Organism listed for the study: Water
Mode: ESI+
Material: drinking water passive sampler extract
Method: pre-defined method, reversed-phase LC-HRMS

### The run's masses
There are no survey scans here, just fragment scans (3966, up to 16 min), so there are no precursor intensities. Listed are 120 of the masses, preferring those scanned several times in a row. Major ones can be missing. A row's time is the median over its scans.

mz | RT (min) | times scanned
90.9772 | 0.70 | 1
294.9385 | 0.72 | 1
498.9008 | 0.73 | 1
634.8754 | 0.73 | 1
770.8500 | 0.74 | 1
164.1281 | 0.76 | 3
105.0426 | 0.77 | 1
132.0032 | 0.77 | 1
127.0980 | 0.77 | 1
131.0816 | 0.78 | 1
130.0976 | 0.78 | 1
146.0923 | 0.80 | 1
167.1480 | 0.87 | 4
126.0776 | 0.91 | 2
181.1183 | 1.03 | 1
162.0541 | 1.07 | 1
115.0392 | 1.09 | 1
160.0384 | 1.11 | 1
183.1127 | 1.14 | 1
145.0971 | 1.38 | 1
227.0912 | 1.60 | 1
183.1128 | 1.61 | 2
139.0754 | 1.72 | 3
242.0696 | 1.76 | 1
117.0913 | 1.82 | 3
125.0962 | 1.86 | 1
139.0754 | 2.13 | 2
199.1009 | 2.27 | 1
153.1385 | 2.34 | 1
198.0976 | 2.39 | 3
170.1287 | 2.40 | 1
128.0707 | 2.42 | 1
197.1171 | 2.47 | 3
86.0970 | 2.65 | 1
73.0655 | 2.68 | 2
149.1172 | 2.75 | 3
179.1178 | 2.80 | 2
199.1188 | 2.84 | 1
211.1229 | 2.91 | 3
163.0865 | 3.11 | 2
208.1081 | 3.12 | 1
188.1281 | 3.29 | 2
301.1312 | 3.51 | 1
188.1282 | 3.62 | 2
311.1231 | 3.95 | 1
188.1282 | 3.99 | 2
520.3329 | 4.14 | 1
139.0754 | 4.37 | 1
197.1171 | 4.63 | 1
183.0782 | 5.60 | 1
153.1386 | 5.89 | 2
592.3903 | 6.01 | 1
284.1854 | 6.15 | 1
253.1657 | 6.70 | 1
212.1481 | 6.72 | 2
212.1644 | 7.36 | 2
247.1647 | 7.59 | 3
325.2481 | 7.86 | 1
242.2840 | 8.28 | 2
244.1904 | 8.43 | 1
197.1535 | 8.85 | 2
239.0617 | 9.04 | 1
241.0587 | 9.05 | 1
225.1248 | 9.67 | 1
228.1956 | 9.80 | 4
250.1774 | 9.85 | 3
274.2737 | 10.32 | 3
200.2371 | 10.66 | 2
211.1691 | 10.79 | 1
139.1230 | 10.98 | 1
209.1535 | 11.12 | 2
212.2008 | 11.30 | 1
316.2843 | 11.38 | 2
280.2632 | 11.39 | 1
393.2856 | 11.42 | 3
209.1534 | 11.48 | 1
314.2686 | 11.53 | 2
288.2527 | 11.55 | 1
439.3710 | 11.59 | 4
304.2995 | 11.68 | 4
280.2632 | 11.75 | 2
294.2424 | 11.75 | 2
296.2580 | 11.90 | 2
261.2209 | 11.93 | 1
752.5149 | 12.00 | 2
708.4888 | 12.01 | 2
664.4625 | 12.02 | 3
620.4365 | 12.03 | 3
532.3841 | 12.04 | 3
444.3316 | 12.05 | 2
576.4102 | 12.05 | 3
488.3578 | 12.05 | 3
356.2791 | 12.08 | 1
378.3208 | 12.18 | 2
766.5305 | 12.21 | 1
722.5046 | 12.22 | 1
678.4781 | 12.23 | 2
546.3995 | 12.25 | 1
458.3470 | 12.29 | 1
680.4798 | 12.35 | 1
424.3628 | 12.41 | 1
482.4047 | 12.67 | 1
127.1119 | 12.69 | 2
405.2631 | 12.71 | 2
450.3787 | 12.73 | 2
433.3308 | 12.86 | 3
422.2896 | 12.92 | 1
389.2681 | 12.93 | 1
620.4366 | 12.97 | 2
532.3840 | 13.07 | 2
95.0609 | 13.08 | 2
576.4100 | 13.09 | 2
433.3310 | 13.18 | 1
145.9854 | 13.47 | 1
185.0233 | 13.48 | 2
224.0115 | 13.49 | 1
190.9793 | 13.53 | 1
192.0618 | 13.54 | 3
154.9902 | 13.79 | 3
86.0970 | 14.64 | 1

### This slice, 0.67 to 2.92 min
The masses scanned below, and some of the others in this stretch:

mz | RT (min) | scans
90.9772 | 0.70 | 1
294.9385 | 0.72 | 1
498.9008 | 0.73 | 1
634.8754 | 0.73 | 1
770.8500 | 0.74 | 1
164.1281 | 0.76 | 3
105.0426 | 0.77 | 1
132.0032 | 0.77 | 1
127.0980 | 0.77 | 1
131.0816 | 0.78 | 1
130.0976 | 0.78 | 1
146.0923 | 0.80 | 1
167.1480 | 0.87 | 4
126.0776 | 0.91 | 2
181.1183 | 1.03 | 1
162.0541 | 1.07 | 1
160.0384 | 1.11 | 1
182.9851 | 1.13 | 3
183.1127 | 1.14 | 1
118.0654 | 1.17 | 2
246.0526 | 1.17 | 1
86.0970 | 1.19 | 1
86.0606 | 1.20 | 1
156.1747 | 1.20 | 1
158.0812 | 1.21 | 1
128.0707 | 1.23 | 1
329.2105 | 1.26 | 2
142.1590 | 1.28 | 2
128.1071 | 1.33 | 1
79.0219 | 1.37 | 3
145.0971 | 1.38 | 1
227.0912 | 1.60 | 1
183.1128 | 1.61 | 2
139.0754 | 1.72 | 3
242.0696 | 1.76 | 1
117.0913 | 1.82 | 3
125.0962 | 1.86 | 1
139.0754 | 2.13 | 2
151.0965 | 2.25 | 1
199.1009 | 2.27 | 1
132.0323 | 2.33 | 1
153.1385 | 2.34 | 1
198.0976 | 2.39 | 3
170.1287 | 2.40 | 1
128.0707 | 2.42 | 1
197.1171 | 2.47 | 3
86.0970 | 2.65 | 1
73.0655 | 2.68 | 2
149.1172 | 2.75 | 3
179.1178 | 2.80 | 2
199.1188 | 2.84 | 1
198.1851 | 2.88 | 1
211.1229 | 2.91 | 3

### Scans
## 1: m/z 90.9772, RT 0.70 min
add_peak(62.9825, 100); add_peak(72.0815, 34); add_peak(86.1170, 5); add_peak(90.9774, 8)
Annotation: Reads as salt cluster ion. This scan alone may not settle the call. Confidence 0.78.

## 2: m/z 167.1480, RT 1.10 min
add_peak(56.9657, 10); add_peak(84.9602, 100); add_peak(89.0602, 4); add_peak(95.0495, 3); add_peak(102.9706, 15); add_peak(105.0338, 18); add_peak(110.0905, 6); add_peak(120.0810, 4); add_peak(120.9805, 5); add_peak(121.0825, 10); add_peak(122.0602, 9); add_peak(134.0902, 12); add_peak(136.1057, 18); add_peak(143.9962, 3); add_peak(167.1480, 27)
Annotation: Mass differences fit CH5N to 136.1057. Formula: undetermined. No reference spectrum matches.

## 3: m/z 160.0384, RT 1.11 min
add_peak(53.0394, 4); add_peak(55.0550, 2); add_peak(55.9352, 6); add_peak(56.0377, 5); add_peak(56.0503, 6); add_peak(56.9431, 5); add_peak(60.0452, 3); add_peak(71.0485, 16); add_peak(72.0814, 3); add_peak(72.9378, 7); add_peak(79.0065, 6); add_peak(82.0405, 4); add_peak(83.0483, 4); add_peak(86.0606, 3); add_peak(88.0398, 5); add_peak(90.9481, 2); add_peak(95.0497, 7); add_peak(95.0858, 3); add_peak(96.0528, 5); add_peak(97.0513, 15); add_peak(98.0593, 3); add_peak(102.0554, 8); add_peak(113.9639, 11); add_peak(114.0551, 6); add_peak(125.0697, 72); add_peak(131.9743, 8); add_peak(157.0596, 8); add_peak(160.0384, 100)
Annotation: Low-mass fragments fit 97.0513 C3H5N4+, 95.0497 C6H7O+, 82.0405 C3H4N3+. Formula: undetermined. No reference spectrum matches.

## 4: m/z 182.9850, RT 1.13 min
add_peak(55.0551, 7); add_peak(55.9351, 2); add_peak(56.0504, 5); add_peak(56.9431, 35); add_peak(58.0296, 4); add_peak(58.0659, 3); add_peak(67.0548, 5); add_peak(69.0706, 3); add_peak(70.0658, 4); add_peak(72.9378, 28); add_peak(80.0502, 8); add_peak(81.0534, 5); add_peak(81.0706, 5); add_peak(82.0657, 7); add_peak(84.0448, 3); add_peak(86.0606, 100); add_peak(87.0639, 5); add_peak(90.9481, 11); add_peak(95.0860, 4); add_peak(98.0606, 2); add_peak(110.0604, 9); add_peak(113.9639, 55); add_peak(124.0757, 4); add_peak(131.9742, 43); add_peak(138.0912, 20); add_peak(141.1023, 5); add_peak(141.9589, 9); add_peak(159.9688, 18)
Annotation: Likely iron adduct ion: FeC5H7N2O2+. Confidence 0.71.

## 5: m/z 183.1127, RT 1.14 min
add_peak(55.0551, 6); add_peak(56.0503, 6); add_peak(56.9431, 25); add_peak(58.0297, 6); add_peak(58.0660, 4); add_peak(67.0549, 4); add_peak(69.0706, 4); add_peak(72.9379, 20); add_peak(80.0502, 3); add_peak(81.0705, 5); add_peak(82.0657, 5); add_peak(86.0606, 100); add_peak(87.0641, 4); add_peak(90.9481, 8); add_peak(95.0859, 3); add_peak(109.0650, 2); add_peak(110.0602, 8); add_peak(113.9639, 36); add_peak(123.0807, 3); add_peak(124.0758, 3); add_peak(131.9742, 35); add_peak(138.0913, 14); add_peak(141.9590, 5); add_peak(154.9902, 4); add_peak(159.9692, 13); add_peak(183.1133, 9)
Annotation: Best ion formula, uncertain: C9H15N2O2+.

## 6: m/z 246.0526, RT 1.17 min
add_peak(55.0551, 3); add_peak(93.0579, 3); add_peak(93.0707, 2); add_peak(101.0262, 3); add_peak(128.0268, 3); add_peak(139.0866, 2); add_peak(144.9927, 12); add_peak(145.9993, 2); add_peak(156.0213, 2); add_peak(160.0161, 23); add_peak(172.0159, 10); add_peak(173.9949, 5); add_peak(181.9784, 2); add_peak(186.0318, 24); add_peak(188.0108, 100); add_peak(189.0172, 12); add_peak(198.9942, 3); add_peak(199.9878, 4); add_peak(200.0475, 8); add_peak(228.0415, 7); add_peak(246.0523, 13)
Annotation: Best ion formula, uncertain: C10H13ClNO4+. Confidence 0.61.
Annotated peaks:
- 144.9927 = C5H4ClNO2+•
- 160.0161 = C6H7ClNO2+
- 172.0159 = C7H7ClNO2+
- 173.9949 = C6H5ClNO3+
- 186.0318 = C8H9ClNO2+
- 188.0108 = C7H7ClNO3+
- 200.0475 = C9H11ClNO2+
- 246.0523 = C10H13ClNO4+ (precursor)

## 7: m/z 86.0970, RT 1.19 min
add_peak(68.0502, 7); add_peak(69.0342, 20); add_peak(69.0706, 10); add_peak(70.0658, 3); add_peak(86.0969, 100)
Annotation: Best ion formula, uncertain: C5H12N+.

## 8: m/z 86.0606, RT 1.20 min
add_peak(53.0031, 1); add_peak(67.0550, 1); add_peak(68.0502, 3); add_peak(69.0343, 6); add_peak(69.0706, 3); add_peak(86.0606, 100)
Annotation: Mass differences fit NH3 to 69.0343, H2O to 68.0502. Formula: undetermined. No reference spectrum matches.

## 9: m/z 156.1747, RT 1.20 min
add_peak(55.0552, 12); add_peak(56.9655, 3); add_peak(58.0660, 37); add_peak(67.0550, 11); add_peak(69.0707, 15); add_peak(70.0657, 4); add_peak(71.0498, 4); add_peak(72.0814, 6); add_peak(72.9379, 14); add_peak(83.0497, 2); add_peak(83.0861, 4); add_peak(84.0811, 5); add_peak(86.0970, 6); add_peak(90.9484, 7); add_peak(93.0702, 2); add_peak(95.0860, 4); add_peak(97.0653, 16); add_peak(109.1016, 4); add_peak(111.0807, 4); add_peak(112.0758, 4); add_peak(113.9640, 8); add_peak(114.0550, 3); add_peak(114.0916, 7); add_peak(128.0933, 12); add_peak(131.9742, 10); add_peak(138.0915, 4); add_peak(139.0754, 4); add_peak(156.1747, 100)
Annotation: Best ion formula, uncertain: C10H22N+. This spectrum alone may not be enough to confirm it. Confidence 0.75.
Annotated peaks:
- 55.0552 = C4H7+
- 58.0660 = C3H8N+
- 67.0550 = C5H7+
- 69.0707 = C5H9+
- 70.0657 = C4H8N+
- 72.0814 = C4H10N+
- 83.0861 = C6H11+
- 84.0811 = C5H10N+
- 86.0970 = C5H12N+
- 156.1747 = C10H22N+ (precursor)

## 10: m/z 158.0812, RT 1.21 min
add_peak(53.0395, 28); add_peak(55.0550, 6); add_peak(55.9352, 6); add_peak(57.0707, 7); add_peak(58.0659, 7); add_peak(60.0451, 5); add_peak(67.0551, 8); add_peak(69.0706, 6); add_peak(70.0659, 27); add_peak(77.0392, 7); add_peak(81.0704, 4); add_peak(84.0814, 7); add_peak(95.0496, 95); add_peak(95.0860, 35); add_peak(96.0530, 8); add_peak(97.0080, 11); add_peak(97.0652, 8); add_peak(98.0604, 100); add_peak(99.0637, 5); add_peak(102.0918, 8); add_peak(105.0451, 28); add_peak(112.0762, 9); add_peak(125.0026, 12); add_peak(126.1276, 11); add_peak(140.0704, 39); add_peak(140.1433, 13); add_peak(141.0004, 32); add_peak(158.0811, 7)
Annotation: C7H12NO3+; most likely C7H11NO3 as [M+H]+. No structure assigned. Confidence 0.82.
Annotated peaks:
- 53.0395 = C4H5+
- 55.0550 = C4H7+
- 57.0707 = C4H9+
- 58.0659 = C3H8N+
- 60.0451 = C2H6NO+
- 67.0551 = C5H7+
- 69.0706 = C5H9+
- 70.0659 = C4H8N+
- 77.0392 = C6H5+
- 81.0704 = C6H9+
- 84.0814 = C5H10N+
- 95.0496 = C6H7O+
- 97.0652 = C6H9O+
- 98.0604 = C5H8NO+
- 102.0918 = C5H12NO+
- 112.0762 = C6H10NO+
- 140.0704 = C7H10NO2+
- 158.0811 = C7H12NO3+ (precursor)

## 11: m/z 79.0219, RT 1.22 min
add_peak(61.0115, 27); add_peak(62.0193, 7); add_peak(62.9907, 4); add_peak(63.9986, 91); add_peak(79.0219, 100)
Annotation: Best ion formula, uncertain: C2H7OS+. Confidence 0.90.
Possible structures for C2H6OS [M+H]+ (probability):
- Dimethyl sulfoxide, C[S+](C)[O-], p=0.31
- 2-Mercaptoethanol, OCCS, p=0.04
- other, p=0.65
Annotated peaks:
- 61.0115 = C2H5S+
- 62.9907 = CH3OS+
- 79.0219 = C2H7OS+ (precursor)

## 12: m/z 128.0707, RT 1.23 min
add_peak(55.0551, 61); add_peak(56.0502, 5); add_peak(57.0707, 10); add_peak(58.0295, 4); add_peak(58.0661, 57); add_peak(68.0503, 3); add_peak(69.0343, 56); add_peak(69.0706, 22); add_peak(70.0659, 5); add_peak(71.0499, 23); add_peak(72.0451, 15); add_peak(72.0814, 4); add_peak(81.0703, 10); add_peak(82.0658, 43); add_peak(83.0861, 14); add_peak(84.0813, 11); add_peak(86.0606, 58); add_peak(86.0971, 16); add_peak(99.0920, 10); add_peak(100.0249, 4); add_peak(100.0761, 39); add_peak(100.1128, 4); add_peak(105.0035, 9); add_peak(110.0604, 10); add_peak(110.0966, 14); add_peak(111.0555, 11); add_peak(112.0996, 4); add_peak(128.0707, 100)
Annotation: C6H10NO2+; most likely C6H9NO2 as [M+H]+. No structure assigned. Confidence 0.77.
Annotated peaks:
- 55.0551 = C4H7+
- 56.0502 = C3H6N+
- 57.0707 = C4H9+
- 58.0295 = C2H4NO+
- 58.0661 = C3H8N+
- 68.0503 = C4H6N+
- 69.0343 = C4H5O+
- 69.0706 = C5H9+
- 70.0659 = C4H8N+
- 71.0499 = C4H7O+
- 72.0451 = C3H6NO+
- 72.0814 = C4H10N+
- 82.0658 = C5H8N+
- 84.0813 = C5H10N+
- 86.0606 = C4H8NO+
- 100.0761 = C5H10NO+
- 110.0604 = C6H8NO+
- 128.0707 = C6H10NO2+ (precursor)

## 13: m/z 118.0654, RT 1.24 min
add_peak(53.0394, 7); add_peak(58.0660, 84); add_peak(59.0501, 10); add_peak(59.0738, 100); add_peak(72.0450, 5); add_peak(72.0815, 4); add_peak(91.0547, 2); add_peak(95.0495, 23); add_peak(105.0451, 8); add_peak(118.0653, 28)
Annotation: Ion formula C8H8N+; adduct and structure open.

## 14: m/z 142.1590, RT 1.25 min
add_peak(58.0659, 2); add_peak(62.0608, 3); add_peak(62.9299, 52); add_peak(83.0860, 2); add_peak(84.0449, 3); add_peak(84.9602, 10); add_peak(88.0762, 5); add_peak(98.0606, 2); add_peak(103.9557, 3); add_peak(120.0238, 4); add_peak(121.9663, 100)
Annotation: Ion formula C9H20N+; adduct and structure open. This scan alone may not settle the call. Some main peaks are unassigned, so the spectrum may be mixed.

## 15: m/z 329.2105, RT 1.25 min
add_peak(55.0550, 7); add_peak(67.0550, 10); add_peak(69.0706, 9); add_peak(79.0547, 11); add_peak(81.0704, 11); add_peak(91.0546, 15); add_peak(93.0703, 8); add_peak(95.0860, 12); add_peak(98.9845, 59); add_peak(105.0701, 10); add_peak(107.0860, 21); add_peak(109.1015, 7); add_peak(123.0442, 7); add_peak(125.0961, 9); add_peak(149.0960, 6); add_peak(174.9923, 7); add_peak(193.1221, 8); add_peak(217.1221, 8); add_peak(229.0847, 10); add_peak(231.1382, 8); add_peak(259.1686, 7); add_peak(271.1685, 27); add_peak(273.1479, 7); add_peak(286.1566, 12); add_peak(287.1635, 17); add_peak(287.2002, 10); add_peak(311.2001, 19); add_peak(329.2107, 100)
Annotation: C21H29O3+; most likely C21H28O3 as [M+H]+. No structure assigned. Confidence 0.76. Likely class: Benzopyrans.
Possible structures for C21H28O3 [M+H]+ (probability):
- CCCCCc1cc(O)c2c(c1)OC(C)(C)C1=C2CC(C)CC1=O, p=0.11
- CCCCCc1cc(O)c2c(c1)OC(C)(C)C1=C2C(=O)C(C)CC1, p=0.05
- other, p=0.84
Annotated peaks:
- 55.0550 = C4H7+
- 67.0550 = C5H7+
- 69.0706 = C5H9+
- 79.0547 = C6H7+
- 81.0704 = C6H9+
- 91.0546 = C7H7+
- 93.0703 = C7H9+
- 95.0860 = C7H11+
- 105.0701 = C8H9+
- 107.0860 = C8H11+
- 109.1015 = C8H13+
- 123.0442 = C7H7O2+
- 125.0961 = C8H13O+
- 149.0960 = C10H13O+
- 193.1221 = C12H17O2+
- 217.1221 = C14H17O2+
- 231.1382 = C15H19O2+
- 286.1566 = C18H22O3+•
- 287.2002 = C19H27O2+
- 329.2107 = C21H29O3+ (precursor)

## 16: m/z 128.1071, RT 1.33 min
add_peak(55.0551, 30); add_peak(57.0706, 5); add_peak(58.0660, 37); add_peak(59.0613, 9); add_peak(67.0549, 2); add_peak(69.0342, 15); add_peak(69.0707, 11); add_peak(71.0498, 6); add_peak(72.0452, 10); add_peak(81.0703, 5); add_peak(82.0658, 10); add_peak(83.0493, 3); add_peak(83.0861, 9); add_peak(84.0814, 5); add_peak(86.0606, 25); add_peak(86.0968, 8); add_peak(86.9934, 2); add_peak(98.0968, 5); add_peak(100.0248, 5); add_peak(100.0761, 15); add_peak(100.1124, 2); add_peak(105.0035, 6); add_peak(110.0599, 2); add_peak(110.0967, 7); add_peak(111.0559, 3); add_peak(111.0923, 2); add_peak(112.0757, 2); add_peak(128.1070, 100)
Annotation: C7H14NO+; most likely C7H13NO as [M+H]+. No structure assigned. Confidence 0.70.
Annotated peaks:
- 55.0551 = C4H7+
- 57.0706 = C4H9+
- 58.0660 = C3H8N+
- 67.0549 = C5H7+
- 69.0342 = C4H5O+
- 69.0707 = C5H9+
- 71.0498 = C4H7O+
- 72.0452 = C3H6NO+
- 81.0703 = C6H9+
- 82.0658 = C5H8N+
- 83.0493 = C5H7O+
- 83.0861 = C6H11+
- 84.0814 = C5H10N+
- 86.0606 = C4H8NO+
- 86.0968 = C5H12N+
- 98.0968 = C6H12N+
- 100.0761 = C5H10NO+
- 100.1124 = C6H14N+
- 110.0967 = C7H12N+
- 112.0757 = C6H10NO+
- 128.1070 = C7H14NO+ (precursor)

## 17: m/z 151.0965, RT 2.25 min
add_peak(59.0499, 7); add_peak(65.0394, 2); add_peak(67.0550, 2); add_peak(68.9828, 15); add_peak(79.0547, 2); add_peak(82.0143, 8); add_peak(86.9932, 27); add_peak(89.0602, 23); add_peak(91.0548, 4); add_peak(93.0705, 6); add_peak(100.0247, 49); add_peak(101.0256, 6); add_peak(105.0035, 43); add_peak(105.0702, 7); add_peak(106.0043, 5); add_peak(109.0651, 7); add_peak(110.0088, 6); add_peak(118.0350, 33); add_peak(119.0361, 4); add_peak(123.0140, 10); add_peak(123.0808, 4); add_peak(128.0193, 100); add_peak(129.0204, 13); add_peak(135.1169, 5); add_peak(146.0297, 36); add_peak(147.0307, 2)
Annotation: Best ion formula, uncertain: C6H15O4+. Some main peaks are unassigned, so the spectrum may be mixed.

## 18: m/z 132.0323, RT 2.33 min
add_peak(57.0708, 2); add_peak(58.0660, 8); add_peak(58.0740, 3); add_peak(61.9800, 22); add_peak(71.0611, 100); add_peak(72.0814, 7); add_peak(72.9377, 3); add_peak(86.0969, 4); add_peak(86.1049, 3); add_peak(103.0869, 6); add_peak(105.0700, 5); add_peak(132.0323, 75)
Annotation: Formula: undetermined. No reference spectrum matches.

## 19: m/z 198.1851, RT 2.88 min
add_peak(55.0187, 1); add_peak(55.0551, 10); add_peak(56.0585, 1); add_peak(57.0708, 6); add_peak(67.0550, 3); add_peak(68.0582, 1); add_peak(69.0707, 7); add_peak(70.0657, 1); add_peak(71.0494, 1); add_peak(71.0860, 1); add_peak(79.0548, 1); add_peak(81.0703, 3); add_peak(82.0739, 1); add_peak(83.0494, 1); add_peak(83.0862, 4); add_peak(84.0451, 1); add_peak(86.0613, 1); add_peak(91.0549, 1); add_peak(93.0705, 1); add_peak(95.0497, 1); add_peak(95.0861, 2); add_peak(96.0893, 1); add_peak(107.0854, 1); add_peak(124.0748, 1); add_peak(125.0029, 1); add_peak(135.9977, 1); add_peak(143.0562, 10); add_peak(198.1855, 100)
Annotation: C12H24NO+; most likely C12H23NO as [M+H]+. No structure assigned. Confidence 0.75.
Possible structures for C12H23NO [M+H]+ (probability):
- Azacyclotridecan-2-one, O=C1CCCCCCCCCCCN1, p=0.10
- other, p=0.90
Annotated peaks:
- 55.0187 = C3H3O+
- 55.0551 = C4H7+
- 57.0708 = C4H9+
- 67.0550 = C5H7+
- 69.0707 = C5H9+
- 70.0657 = C4H8N+
- 71.0494 = C4H7O+
- 71.0860 = C5H11+
- 79.0548 = C6H7+
- 81.0703 = C6H9+
- 83.0494 = C5H7O+
- 83.0862 = C6H11+
- 84.0451 = C4H6NO+
- 91.0549 = C7H7+
- 93.0705 = C7H9+
- 95.0497 = C6H7O+
- 95.0861 = C7H11+
- 107.0854 = C8H11+
- 198.1855 = C12H24NO+ (precursor)

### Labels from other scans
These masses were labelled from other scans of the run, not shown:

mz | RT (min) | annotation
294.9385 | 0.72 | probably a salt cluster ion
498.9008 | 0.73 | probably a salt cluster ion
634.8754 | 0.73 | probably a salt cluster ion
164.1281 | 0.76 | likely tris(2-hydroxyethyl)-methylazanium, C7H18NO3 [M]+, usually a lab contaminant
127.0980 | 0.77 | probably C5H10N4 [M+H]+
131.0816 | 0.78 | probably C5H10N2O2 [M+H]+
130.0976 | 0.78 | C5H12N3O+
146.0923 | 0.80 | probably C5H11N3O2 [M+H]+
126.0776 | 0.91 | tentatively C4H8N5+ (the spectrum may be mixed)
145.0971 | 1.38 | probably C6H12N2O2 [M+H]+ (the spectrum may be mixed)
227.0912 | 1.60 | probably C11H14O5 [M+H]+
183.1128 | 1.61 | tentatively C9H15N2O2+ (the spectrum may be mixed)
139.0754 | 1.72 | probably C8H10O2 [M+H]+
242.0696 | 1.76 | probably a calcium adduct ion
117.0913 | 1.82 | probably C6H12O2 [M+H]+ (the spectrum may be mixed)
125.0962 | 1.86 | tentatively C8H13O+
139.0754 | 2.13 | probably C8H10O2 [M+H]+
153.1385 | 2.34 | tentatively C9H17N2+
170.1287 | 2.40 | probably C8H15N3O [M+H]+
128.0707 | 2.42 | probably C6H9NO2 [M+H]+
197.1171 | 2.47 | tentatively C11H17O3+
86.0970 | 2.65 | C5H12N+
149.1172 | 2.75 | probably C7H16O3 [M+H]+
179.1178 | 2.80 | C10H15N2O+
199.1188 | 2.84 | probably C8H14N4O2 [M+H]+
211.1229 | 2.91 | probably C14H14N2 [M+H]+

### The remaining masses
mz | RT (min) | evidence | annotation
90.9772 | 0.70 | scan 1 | probably a salt cluster ion
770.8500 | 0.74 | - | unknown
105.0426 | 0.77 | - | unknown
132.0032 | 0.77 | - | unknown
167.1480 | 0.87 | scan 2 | unknown
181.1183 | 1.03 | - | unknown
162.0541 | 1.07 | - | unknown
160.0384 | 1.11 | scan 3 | unknown
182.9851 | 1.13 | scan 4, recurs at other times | probably an iron adduct ion (perhaps background, or a peak's tail)
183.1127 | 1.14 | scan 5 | tentatively C9H15N2O2+
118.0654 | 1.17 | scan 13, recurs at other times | probably C8H8N+ (perhaps background, or a peak's tail)
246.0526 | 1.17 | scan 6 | tentatively C10H13ClNO4+
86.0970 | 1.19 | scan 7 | tentatively C5H12N+
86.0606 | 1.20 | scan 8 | unknown
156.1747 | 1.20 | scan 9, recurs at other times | tentatively C10H22N+ (perhaps background, or a peak's tail)
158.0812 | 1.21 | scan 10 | probably C7H11NO3 [M+H]+
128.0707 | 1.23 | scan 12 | probably C6H9NO2 [M+H]+
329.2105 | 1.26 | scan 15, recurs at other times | probably C21H28O3 [M+H]+ (perhaps background, or a peak's tail)
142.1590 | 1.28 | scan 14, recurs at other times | probably C9H20N+ (the spectrum may be mixed) (perhaps background, or a peak's tail)
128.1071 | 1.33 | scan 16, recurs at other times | probably C7H13NO [M+H]+ (perhaps background, or a peak's tail)
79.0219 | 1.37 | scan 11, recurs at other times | tentatively C2H7OS+ (perhaps background, or a peak's tail)
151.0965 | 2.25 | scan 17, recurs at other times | tentatively C6H15O4+ (the spectrum may be mixed) (perhaps background, or a peak's tail)
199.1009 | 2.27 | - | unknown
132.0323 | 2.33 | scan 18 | unknown
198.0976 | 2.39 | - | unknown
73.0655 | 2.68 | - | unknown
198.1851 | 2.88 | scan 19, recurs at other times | probably C12H23NO [M+H]+ (perhaps background, or a peak's tail)